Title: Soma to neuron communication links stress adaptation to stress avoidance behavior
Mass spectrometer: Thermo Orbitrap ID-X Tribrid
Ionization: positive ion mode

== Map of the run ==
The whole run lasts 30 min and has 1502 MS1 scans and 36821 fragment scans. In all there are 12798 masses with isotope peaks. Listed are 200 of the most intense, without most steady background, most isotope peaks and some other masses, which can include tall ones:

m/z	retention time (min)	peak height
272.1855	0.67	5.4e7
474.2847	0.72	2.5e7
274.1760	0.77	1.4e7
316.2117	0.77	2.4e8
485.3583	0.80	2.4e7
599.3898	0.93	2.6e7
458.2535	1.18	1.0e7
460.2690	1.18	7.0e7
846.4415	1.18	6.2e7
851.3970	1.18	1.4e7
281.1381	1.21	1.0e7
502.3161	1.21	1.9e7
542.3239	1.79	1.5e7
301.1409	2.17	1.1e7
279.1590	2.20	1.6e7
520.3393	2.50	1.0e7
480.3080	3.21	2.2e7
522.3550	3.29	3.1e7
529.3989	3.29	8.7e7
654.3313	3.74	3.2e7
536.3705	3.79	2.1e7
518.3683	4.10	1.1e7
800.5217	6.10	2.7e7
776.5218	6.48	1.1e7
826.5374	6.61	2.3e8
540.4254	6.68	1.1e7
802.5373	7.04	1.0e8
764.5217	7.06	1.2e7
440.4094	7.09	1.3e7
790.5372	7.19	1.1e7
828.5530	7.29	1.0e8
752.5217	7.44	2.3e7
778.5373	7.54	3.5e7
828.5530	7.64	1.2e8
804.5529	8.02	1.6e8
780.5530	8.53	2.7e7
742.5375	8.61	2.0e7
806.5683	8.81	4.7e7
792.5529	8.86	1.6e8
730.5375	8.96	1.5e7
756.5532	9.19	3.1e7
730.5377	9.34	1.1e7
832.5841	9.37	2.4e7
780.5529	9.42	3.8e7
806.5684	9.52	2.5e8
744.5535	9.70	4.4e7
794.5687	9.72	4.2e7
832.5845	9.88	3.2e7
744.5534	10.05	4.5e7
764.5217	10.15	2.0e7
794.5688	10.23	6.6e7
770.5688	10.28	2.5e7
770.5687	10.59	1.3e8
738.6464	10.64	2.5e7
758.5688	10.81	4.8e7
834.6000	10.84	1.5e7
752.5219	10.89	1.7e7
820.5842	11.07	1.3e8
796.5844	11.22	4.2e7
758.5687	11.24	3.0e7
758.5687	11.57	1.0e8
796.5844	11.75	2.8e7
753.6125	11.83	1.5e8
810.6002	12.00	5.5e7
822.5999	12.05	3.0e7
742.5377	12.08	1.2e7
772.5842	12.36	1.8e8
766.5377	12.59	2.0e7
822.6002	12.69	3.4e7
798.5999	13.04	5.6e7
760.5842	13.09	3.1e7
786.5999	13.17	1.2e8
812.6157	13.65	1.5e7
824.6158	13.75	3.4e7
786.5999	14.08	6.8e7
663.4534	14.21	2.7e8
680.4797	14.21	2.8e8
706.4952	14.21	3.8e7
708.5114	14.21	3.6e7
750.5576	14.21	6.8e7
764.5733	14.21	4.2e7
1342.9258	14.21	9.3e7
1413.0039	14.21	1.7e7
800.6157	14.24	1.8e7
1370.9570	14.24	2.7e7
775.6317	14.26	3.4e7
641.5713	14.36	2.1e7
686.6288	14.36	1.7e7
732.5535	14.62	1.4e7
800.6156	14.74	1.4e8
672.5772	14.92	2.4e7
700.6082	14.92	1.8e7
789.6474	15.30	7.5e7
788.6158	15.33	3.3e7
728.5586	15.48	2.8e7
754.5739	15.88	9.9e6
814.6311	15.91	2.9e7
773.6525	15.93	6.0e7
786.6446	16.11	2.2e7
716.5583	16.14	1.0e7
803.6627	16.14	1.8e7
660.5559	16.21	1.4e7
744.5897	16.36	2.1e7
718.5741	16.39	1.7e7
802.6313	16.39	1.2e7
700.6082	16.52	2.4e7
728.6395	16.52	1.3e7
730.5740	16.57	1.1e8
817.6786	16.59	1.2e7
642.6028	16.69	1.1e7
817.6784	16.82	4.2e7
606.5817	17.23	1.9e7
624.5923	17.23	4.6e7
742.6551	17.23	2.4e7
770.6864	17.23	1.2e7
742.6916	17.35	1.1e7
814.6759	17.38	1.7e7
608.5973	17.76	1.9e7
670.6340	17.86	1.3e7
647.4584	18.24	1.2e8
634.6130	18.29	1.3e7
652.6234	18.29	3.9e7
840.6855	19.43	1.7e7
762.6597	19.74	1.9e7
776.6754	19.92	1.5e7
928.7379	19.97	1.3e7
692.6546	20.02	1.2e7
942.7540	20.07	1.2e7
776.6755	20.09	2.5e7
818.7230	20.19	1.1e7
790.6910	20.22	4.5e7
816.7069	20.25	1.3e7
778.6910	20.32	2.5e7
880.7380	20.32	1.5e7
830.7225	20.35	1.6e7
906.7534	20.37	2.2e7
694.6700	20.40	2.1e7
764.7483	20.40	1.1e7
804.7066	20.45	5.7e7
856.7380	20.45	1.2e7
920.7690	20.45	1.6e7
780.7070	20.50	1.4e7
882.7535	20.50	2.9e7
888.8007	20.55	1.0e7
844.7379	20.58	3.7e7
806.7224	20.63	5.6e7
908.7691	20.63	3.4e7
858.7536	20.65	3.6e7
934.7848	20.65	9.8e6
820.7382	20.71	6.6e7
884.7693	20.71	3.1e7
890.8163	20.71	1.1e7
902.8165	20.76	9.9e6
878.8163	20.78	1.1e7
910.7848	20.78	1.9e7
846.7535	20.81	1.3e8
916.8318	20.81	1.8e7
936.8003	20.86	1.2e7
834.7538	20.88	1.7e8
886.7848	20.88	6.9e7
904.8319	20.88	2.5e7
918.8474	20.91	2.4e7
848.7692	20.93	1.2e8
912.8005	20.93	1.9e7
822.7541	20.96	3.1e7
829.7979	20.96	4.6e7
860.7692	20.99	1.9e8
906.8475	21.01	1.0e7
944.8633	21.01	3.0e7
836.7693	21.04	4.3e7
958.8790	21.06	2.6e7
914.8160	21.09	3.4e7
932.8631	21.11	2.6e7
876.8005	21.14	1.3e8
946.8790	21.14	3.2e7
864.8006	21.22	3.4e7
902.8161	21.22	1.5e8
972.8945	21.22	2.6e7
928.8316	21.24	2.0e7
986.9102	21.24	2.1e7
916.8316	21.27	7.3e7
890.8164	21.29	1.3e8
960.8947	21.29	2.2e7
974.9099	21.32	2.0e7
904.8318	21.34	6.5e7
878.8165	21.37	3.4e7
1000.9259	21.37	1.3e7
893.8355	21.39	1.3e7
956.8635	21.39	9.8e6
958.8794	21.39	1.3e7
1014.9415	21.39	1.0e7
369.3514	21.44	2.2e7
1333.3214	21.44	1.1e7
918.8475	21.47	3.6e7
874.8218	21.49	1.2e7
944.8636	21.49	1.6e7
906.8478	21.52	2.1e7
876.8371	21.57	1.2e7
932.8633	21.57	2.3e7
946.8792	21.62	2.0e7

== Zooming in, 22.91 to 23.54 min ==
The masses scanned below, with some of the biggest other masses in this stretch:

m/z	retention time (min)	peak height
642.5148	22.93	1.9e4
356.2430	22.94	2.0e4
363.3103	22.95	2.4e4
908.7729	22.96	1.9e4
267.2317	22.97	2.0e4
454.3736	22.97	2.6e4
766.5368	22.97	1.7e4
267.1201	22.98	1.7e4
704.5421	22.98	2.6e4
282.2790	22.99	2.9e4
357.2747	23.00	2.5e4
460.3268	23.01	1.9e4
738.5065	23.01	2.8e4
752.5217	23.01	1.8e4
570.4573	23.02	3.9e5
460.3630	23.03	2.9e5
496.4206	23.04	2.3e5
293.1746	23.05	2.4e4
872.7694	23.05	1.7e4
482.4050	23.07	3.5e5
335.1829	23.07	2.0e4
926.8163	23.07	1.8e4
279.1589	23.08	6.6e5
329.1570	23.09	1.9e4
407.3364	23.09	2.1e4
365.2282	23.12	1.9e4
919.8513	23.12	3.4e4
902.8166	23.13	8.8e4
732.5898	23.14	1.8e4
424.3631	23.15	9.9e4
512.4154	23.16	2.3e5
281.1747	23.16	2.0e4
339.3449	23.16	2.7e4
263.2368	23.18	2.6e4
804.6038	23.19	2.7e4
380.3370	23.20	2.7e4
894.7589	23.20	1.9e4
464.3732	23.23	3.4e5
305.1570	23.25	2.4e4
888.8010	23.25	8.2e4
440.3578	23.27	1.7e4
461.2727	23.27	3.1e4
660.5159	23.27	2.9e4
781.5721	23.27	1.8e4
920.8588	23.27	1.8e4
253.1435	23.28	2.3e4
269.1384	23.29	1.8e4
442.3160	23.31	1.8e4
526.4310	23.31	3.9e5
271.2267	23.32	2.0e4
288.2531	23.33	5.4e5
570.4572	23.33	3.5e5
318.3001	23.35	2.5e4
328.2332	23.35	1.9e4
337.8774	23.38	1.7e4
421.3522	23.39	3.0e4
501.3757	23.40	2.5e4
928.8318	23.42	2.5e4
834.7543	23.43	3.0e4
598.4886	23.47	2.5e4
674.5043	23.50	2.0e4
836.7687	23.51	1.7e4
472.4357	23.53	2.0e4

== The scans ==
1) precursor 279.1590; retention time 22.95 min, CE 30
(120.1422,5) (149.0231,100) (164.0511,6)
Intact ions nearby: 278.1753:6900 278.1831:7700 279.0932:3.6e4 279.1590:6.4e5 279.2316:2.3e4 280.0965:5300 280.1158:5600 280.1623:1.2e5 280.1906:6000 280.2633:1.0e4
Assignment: Ion formula C16H23O4+; adduct and structure open. Likely class: Benzene and substituted derivatives.
Chance of each structure for C16H22O4 [M+H]+: 26% Dibutyl phthalate, CCCCOC(=O)c1ccccc1C(=O)OCCCC; 6% Diisobutyl phthalate, CC(C)COC(=O)c1ccccc1C(=O)OCC(C)C; 5% Octyl hydrogen phthalate, CCCCCCCCOC(=O)c1ccccc1C(=O)O; 63% not listed
Peak formulas, by exact mass: 149.0231 C8H5O3+

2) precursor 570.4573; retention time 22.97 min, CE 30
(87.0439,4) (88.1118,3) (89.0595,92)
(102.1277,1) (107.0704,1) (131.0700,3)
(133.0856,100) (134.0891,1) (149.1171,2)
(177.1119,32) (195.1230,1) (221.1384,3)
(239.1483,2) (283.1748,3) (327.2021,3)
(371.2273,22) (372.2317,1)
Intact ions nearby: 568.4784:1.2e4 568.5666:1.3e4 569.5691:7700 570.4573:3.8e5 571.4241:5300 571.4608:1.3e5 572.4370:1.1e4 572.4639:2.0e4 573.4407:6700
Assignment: Likely formula C29H60O9 ([M+NH4]+, ion C29H64NO9+). Likely class: Organooxygen compounds.
Chance of each structure for C29H60O9 [M+NH4]+: 26% CCCCCCCCCCCC(C)OCCOCCOCCOCCOCCOCCOCCOCCO; 14% CCCCCCCCCCCCCOCCOCCOCCOCCOCCOCCOCCOCCO; 4% CCCCCCCCCCC(CC)OCCOCCOCCOCCOCCOCCOCCOCCO (in silico); 3% CCCCCCC(CCCCCC)OCCOCCOCCOCCOCCOCCOCCOCCO (in silico); 53% not listed
Peak formulas, by exact mass: 371.2273 C16H35O9+; 177.1119 C8H17O4+; 133.0856 C6H13O3+; 89.0595 C4H9O2+

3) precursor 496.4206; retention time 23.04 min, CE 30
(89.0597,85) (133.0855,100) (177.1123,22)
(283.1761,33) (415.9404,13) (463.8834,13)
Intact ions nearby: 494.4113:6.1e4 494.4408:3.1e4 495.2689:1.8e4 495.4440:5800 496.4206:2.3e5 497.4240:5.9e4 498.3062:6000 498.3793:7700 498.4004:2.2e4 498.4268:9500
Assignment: Likely formula C26H54O7 ([M+NH4]+, ion C26H58NO7+).

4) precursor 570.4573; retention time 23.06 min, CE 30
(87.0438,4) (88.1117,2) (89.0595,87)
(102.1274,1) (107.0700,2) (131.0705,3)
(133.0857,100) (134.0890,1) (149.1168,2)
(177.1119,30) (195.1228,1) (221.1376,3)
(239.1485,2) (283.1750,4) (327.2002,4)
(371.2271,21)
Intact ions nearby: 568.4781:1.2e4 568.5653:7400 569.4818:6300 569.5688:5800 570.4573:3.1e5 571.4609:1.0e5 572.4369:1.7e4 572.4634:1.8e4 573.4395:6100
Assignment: Likely formula C29H60O9 ([M+NH4]+, ion C29H64NO9+).
Chance of each structure for C29H60O9 [M+NH4]+: 26% CCCCCCCCCCCC(C)OCCOCCOCCOCCOCCOCCOCCOCCO; 14% CCCCCCCCCCCCCOCCOCCOCCOCCOCCOCCOCCOCCO; 4% CCCCCCCCCCC(CC)OCCOCCOCCOCCOCCOCCOCCOCCO (in silico); 3% CCCCCCC(CCCCCC)OCCOCCOCCOCCOCCOCCOCCOCCO (in silico); 53% not listed
Peak formulas, by exact mass: 371.2271 C16H35O9+; 177.1119 C8H17O4+; 133.0857 C6H13O3+; 89.0595 C4H9O2+

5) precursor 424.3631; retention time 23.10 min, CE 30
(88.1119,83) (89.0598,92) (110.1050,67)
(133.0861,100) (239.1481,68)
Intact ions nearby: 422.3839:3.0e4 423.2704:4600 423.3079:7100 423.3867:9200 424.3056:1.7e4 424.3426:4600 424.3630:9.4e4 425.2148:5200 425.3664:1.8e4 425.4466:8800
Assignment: Ion formula C22H50NO6+; adduct and structure open. Likely class: Organooxygen compounds.
Peak formulas, by exact mass: 239.1481 C10H23O6+

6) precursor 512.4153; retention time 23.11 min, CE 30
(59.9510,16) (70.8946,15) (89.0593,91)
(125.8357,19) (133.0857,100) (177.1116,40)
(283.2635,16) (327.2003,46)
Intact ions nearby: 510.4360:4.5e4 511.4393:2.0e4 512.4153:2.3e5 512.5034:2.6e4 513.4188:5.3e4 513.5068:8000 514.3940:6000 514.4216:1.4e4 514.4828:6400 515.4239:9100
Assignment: Likely formula C26H54O8 ([M+NH4]+, ion C26H58NO8+).
Peak formulas, by exact mass: 327.2003 C14H31O8+; 177.1116 C8H17O4+; 133.0857 C6H13O3+; 89.0593 C4H9O2+

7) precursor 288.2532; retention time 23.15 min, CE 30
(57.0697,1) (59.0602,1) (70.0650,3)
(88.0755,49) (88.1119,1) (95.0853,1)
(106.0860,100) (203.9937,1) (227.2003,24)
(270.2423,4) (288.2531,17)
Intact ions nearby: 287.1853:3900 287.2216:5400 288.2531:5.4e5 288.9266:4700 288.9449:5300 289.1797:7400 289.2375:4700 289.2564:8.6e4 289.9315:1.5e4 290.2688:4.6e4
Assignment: Lauryl diethanolamide, C16H33NO3, [M+H]+, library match (level 2). SMILES CCCCCCCCCCCC(=O)N(CCO)CCO Chain, branch and double-bond positions are not determined.
Peak formulas, by exact mass: 288.2531 C16H34NO3+ precursor; 270.2423 C16H32NO2+ (H2O lost); 227.2003 C14H27O2+ (C2H7NO lost); 106.0860 C4H12NO2+; 88.0755 C4H10NO+; 70.0650 C4H8N+

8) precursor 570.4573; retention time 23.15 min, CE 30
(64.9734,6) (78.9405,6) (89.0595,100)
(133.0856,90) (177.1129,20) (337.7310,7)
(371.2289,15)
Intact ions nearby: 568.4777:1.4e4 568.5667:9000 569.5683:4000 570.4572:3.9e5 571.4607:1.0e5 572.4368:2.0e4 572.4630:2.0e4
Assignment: Likely formula C29H60O9 ([M+NH4]+, ion C29H64NO9+). Likely class: Organooxygen compounds.
Chance of each structure for C29H60O9 [M+NH4]+: 26% CCCCCCCCCCCC(C)OCCOCCOCCOCCOCCOCCOCCOCCO; 14% CCCCCCCCCCCCCOCCOCCOCCOCCOCCOCCOCCOCCO; 4% CCCCCCCCCCC(CC)OCCOCCOCCOCCOCCOCCOCCOCCO (in silico); 3% CCCCCCC(CCCCCC)OCCOCCOCCOCCOCCOCCOCCOCCO (in silico); 53% not listed
Peak formulas, by exact mass: 133.0856 C6H13O3+; 89.0595 C4H9O2+

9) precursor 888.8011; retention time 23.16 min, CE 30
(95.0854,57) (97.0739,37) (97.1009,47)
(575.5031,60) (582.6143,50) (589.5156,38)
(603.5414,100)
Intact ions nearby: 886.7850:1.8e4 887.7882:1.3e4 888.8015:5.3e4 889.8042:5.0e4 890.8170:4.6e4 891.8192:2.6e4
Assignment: Ion formula C56H106NO6+; adduct and structure open. Likely class: Glycerolipids.
Peak formulas, by exact mass: 575.5031 C37H67O4+; 97.1009 C7H13+; 95.0854 C7H11+

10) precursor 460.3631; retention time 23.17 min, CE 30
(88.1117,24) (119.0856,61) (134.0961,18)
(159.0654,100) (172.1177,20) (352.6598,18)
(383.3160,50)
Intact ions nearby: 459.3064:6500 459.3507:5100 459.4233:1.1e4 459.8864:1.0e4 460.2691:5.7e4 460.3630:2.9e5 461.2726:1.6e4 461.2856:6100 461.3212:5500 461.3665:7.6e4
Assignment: Ion formula C25H50NO6+; adduct and structure open.
Peak formulas, by exact mass: 159.0654 C7H11O4+; 119.0856 C9H11+

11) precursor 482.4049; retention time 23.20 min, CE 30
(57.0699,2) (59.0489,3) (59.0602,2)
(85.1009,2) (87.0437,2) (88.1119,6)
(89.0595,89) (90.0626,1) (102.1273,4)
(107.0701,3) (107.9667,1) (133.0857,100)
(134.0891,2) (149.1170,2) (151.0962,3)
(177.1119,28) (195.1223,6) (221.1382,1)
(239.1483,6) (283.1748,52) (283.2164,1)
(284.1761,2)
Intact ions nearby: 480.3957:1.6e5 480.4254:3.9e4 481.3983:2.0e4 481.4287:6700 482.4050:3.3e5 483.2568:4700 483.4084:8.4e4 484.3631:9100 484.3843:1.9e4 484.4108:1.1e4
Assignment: Likely formula C25H52O7 ([M+NH4]+, ion C25H56NO7+). Likely class: Organooxygen compounds.
Chance of each structure for C25H52O7 [M+NH4]+: 28% CCCCCCCCCCCCCOCCOCCOCCOCCOCCOCCO; 6% CCCCCCCCCCCC(C)OCCOCCOCCOCCOCCOCCO (in silico); 66% not listed
Peak formulas, by exact mass: 283.1748 C12H27O7+; 239.1483 C10H23O6+; 195.1223 C8H19O5+

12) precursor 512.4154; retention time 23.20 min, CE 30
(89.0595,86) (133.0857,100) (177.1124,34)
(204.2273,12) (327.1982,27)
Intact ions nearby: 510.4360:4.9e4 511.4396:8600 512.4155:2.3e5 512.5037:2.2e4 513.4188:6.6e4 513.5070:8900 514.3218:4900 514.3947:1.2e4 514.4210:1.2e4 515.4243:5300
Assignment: Likely formula C26H54O8 ([M+NH4]+, ion C26H58NO8+).
Peak formulas, by exact mass: 177.1124 C8H17O4+; 133.0857 C6H13O3+; 89.0595 C4H9O2+

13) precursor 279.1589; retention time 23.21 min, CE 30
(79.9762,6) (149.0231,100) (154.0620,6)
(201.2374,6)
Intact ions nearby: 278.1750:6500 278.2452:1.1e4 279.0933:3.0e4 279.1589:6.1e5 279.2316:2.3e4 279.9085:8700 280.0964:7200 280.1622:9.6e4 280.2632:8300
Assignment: Ion formula C16H23O4+; adduct and structure open.
Chance of each structure for C16H22O4 [M+H]+: 26% Dibutyl phthalate, CCCCOC(=O)c1ccccc1C(=O)OCCCC; 5% Diisobutyl phthalate, CC(C)COC(=O)c1ccccc1C(=O)OCC(C)C; 4% Octyl hydrogen phthalate, CCCCCCCCOC(=O)c1ccccc1C(=O)O; 4% MEHP, CCCCC(CC)COC(=O)c1ccccc1C(=O)O; 61% not listed
Peak formulas, by exact mass: 149.0231 C8H5O3+

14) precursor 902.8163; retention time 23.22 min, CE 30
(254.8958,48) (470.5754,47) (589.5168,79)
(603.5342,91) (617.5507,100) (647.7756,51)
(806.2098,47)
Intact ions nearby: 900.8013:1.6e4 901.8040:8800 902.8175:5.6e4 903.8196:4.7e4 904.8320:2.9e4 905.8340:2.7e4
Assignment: triacylglycerol; TG 54:3; C57H104O6; [M+NH4]+. Sum composition; the individual chains are not resolved.
Peak formulas, by exact mass: 617.5507 C40H73O4+; 603.5342 C39H71O4+; 589.5168 C38H69O4+

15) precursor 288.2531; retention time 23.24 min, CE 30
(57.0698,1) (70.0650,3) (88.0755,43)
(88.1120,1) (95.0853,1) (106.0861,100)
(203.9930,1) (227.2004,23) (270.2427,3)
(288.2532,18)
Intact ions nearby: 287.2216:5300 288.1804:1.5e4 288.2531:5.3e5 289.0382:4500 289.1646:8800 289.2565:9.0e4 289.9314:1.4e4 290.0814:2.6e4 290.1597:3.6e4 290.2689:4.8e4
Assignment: [M+H]+ of Lauryl diethanolamide (C16H33NO3); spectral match. C(CCCCCCCC)CCC(=O)N(CCO)CCO Chain isomers are possible.
Peak formulas, by exact mass: 288.2532 C16H34NO3+ precursor; 270.2427 C16H32NO2+ (H2O lost); 227.2004 C14H27O2+ (C2H7NO lost); 106.0861 C4H12NO2+; 88.0755 C4H10NO+; 70.0650 C4H8N+

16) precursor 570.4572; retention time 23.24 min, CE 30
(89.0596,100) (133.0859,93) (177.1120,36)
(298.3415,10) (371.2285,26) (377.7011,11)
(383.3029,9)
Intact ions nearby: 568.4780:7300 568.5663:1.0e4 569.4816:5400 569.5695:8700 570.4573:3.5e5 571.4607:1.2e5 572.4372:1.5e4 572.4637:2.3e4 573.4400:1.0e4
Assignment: Likely formula C29H60O9 ([M+NH4]+, ion C29H64NO9+).
Chance of each structure for C29H60O9 [M+NH4]+: 26% CCCCCCCCCCCC(C)OCCOCCOCCOCCOCCOCCOCCOCCO; 14% CCCCCCCCCCCCCOCCOCCOCCOCCOCCOCCOCCOCCO; 4% CCCCCCCCCCC(CC)OCCOCCOCCOCCOCCOCCOCCOCCO (in silico); 3% CCCCCCC(CCCCCC)OCCOCCOCCOCCOCCOCCOCCOCCO (in silico); 53% not listed
Peak formulas, by exact mass: 177.1120 C8H17O4+; 133.0859 C6H13O3+; 89.0596 C4H9O2+

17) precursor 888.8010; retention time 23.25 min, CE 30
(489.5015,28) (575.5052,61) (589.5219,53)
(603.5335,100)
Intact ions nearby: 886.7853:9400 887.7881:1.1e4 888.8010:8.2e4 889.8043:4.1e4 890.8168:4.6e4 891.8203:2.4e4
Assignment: Tentative composition C56H106NO6+.
Peak formulas, by exact mass: 603.5335 C39H71O4+; 489.5015 C34H65O+

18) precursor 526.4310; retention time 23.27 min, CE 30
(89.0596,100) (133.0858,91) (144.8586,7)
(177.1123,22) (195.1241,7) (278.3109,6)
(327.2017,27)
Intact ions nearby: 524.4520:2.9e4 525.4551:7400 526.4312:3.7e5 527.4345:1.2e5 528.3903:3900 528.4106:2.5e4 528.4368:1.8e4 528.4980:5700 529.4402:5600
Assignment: Likely formula C27H56O8 ([M+NH4]+, ion C27H60NO8+).
Chance of each structure for C27H56O8 [M+NH4]+: 19% CCCCCCCCCCCCCOCCOCCOCCOCCOCCOCCOCCO; 10% CCCCCCCCCCCC(C)OCCOCCOCCOCCOCCOCCOCCO (in silico); 71% not listed

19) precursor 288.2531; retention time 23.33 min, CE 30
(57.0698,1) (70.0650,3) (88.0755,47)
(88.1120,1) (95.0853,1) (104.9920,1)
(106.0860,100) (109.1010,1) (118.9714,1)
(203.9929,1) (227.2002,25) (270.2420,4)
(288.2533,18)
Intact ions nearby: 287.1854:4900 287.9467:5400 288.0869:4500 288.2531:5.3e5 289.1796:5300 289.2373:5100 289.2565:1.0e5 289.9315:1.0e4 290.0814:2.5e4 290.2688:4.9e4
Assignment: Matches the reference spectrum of Lauryl diethanolamide. Formula C16H33NO3, ion [M+H]+, structure CCCCCCCCCCCC(=O)N(CCO)CCO. Chain, branch and double-bond positions are not determined.
Peak formulas, by exact mass: 288.2533 C16H34NO3+ precursor; 270.2420 C16H32NO2+ (H2O lost); 227.2002 C14H27O2+ (C2H7NO lost); 106.0860 C4H12NO2+; 88.0755 C4H10NO+; 70.0650 C4H8N+

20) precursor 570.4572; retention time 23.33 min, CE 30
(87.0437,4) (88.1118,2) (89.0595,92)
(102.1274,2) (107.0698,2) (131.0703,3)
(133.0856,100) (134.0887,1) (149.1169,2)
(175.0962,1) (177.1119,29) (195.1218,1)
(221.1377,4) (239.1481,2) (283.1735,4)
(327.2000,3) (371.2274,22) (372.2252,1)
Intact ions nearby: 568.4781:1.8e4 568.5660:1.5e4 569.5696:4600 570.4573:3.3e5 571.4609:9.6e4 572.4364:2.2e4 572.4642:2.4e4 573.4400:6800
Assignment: Likely formula C29H60O9 ([M+NH4]+, ion C29H64NO9+).
Chance of each structure for C29H60O9 [M+NH4]+: 26% CCCCCCCCCCCC(C)OCCOCCOCCOCCOCCOCCOCCOCCO; 14% CCCCCCCCCCCCCOCCOCCOCCOCCOCCOCCOCCOCCO; 4% CCCCCCCCCCC(CC)OCCOCCOCCOCCOCCOCCOCCOCCO (in silico); 3% CCCCCCC(CCCCCC)OCCOCCOCCOCCOCCOCCOCCOCCO (in silico); 53% not listed
Peak formulas, by exact mass: 371.2274 C16H35O9+; 177.1119 C8H17O4+; 133.0856 C6H13O3+; 89.0595 C4H9O2+; 87.0437 C4H7O2+

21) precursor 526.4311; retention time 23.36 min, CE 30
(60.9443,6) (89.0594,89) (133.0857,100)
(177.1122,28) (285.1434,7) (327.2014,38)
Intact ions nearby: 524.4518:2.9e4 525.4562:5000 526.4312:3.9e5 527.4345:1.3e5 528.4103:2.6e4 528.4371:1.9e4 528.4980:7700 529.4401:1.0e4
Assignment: Likely formula C27H56O8 ([M+NH4]+, ion C27H60NO8+).
Chance of each structure for C27H56O8 [M+NH4]+: 19% CCCCCCCCCCCCCOCCOCCOCCOCCOCCOCCOCCO; 10% CCCCCCCCCCCC(C)OCCOCCOCCOCCOCCOCCOCCO (in silico); 71% not listed
Peak formulas, by exact mass: 327.2014 C14H31O8+

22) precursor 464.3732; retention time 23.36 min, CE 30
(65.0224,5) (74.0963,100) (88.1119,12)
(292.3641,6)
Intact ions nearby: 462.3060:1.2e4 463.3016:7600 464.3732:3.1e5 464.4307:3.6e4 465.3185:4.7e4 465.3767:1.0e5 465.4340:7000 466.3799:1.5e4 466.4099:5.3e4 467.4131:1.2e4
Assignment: Ion formula C28H50NO4+; adduct and structure open.
Peak formulas, by exact mass: 88.1119 C5H14N+; 74.0963 C4H12N+; 65.0224 CH5O3+

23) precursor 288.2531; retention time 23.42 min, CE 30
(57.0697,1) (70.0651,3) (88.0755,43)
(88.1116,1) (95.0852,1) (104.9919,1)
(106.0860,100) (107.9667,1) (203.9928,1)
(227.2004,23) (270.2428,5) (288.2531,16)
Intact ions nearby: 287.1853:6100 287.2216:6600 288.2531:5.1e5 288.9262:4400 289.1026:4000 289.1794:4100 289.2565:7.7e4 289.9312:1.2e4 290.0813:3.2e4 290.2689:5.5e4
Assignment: Putatively Lauryl diethanolamide (C16H33NO3, [M+H]+): CCCCCCCCCCCC(=O)N(CCO)CCO Branching and double-bond position are not determined by this spectrum.
Peak formulas, by exact mass: 288.2531 C16H34NO3+ precursor; 270.2428 C16H32NO2+ (H2O lost); 227.2004 C14H27O2+ (C2H7NO lost); 106.0860 C4H12NO2+; 88.0755 C4H10NO+; 70.0651 C4H8N+

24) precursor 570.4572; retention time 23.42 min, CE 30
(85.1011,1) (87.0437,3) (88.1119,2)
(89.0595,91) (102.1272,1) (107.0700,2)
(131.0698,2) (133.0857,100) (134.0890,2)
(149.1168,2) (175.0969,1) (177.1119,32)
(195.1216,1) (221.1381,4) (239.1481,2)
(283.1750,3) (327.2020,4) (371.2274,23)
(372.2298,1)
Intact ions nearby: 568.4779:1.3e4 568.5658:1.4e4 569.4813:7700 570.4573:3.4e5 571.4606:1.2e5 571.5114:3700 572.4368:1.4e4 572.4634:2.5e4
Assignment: Likely formula C29H60O9 ([M+NH4]+, ion C29H64NO9+).
Chance of each structure for C29H60O9 [M+NH4]+: 26% CCCCCCCCCCCC(C)OCCOCCOCCOCCOCCOCCOCCOCCO; 14% CCCCCCCCCCCCCOCCOCCOCCOCCOCCOCCOCCOCCO; 4% CCCCCCCCCCC(CC)OCCOCCOCCOCCOCCOCCOCCOCCO (in silico); 3% CCCCCCC(CCCCCC)OCCOCCOCCOCCOCCOCCOCCOCCO (in silico); 53% not listed
Peak formulas, by exact mass: 371.2274 C16H35O9+; 177.1119 C8H17O4+; 133.0857 C6H13O3+; 89.0595 C4H9O2+

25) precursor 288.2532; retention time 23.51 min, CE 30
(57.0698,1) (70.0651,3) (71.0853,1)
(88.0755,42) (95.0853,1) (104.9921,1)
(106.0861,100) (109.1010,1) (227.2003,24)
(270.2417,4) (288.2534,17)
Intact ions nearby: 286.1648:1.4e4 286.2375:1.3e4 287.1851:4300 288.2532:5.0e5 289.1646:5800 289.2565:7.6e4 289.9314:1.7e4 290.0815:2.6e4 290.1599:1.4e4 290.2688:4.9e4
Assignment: Neutral formula C16H33NO3 ([M+H]+); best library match Lauryl diethanolamide, SMILES CCCCCCCCCCCC(=O)N(CCO)CCO. The spectrum does not place double bonds or branches.
Peak formulas, by exact mass: 288.2534 C16H34NO3+ precursor; 270.2417 C16H32NO2+ (H2O lost); 227.2003 C14H27O2+ (C2H7NO lost); 106.0861 C4H12NO2+; 88.0755 C4H10NO+; 70.0651 C4H8N+

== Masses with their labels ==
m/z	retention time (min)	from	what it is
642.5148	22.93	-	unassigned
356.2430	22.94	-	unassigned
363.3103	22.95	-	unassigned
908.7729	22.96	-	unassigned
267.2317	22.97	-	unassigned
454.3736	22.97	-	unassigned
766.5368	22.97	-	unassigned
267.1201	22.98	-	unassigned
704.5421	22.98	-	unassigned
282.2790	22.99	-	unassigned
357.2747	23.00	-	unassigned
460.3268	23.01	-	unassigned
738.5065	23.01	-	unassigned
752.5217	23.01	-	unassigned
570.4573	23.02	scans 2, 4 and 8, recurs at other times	probably C29H60O9 [M+NH4]+ (perhaps background, or a peak's tail)
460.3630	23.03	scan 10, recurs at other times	C25H50NO6+ (perhaps background, or a peak's tail)
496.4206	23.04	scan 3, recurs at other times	probably C26H54O7 [M+NH4]+ (perhaps background, or a peak's tail)
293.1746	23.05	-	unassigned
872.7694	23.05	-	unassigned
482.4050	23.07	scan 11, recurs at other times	probably C25H52O7 [M+NH4]+ (perhaps background, or a peak's tail)
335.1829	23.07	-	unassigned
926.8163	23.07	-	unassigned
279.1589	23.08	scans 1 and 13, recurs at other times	C16H23O4+ (perhaps background, or a peak's tail)
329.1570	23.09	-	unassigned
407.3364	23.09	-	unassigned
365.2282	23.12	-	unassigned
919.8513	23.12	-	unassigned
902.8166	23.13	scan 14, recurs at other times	TG 54:3, C57H104O6 [M+NH4]+ (perhaps background, or a peak's tail)
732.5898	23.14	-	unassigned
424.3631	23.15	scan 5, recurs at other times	C22H50NO6+ (perhaps background, or a peak's tail)
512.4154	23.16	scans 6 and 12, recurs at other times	probably C26H54O8 [M+NH4]+ (perhaps background, or a peak's tail)
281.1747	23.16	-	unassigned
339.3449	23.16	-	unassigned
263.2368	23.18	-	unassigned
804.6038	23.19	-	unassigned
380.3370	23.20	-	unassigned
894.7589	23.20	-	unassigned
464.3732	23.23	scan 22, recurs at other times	C28H50NO4+ (perhaps background, or a peak's tail)
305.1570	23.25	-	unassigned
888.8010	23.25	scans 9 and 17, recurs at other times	C56H106NO6+ (perhaps background, or a peak's tail)
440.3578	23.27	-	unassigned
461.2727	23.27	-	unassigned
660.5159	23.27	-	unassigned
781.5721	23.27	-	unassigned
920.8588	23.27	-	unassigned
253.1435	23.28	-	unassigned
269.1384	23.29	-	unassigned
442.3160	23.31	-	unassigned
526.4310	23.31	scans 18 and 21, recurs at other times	probably C27H56O8 [M+NH4]+ (perhaps background, or a peak's tail)
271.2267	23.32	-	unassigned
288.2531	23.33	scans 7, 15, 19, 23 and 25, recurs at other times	putatively Lauryl diethanolamide or an isomer, C16H33NO3 [M+H]+, usually a lab contaminant (perhaps background, or a peak's tail)
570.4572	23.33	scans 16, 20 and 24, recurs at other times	probably C29H60O9 [M+NH4]+ (perhaps background, or a peak's tail)
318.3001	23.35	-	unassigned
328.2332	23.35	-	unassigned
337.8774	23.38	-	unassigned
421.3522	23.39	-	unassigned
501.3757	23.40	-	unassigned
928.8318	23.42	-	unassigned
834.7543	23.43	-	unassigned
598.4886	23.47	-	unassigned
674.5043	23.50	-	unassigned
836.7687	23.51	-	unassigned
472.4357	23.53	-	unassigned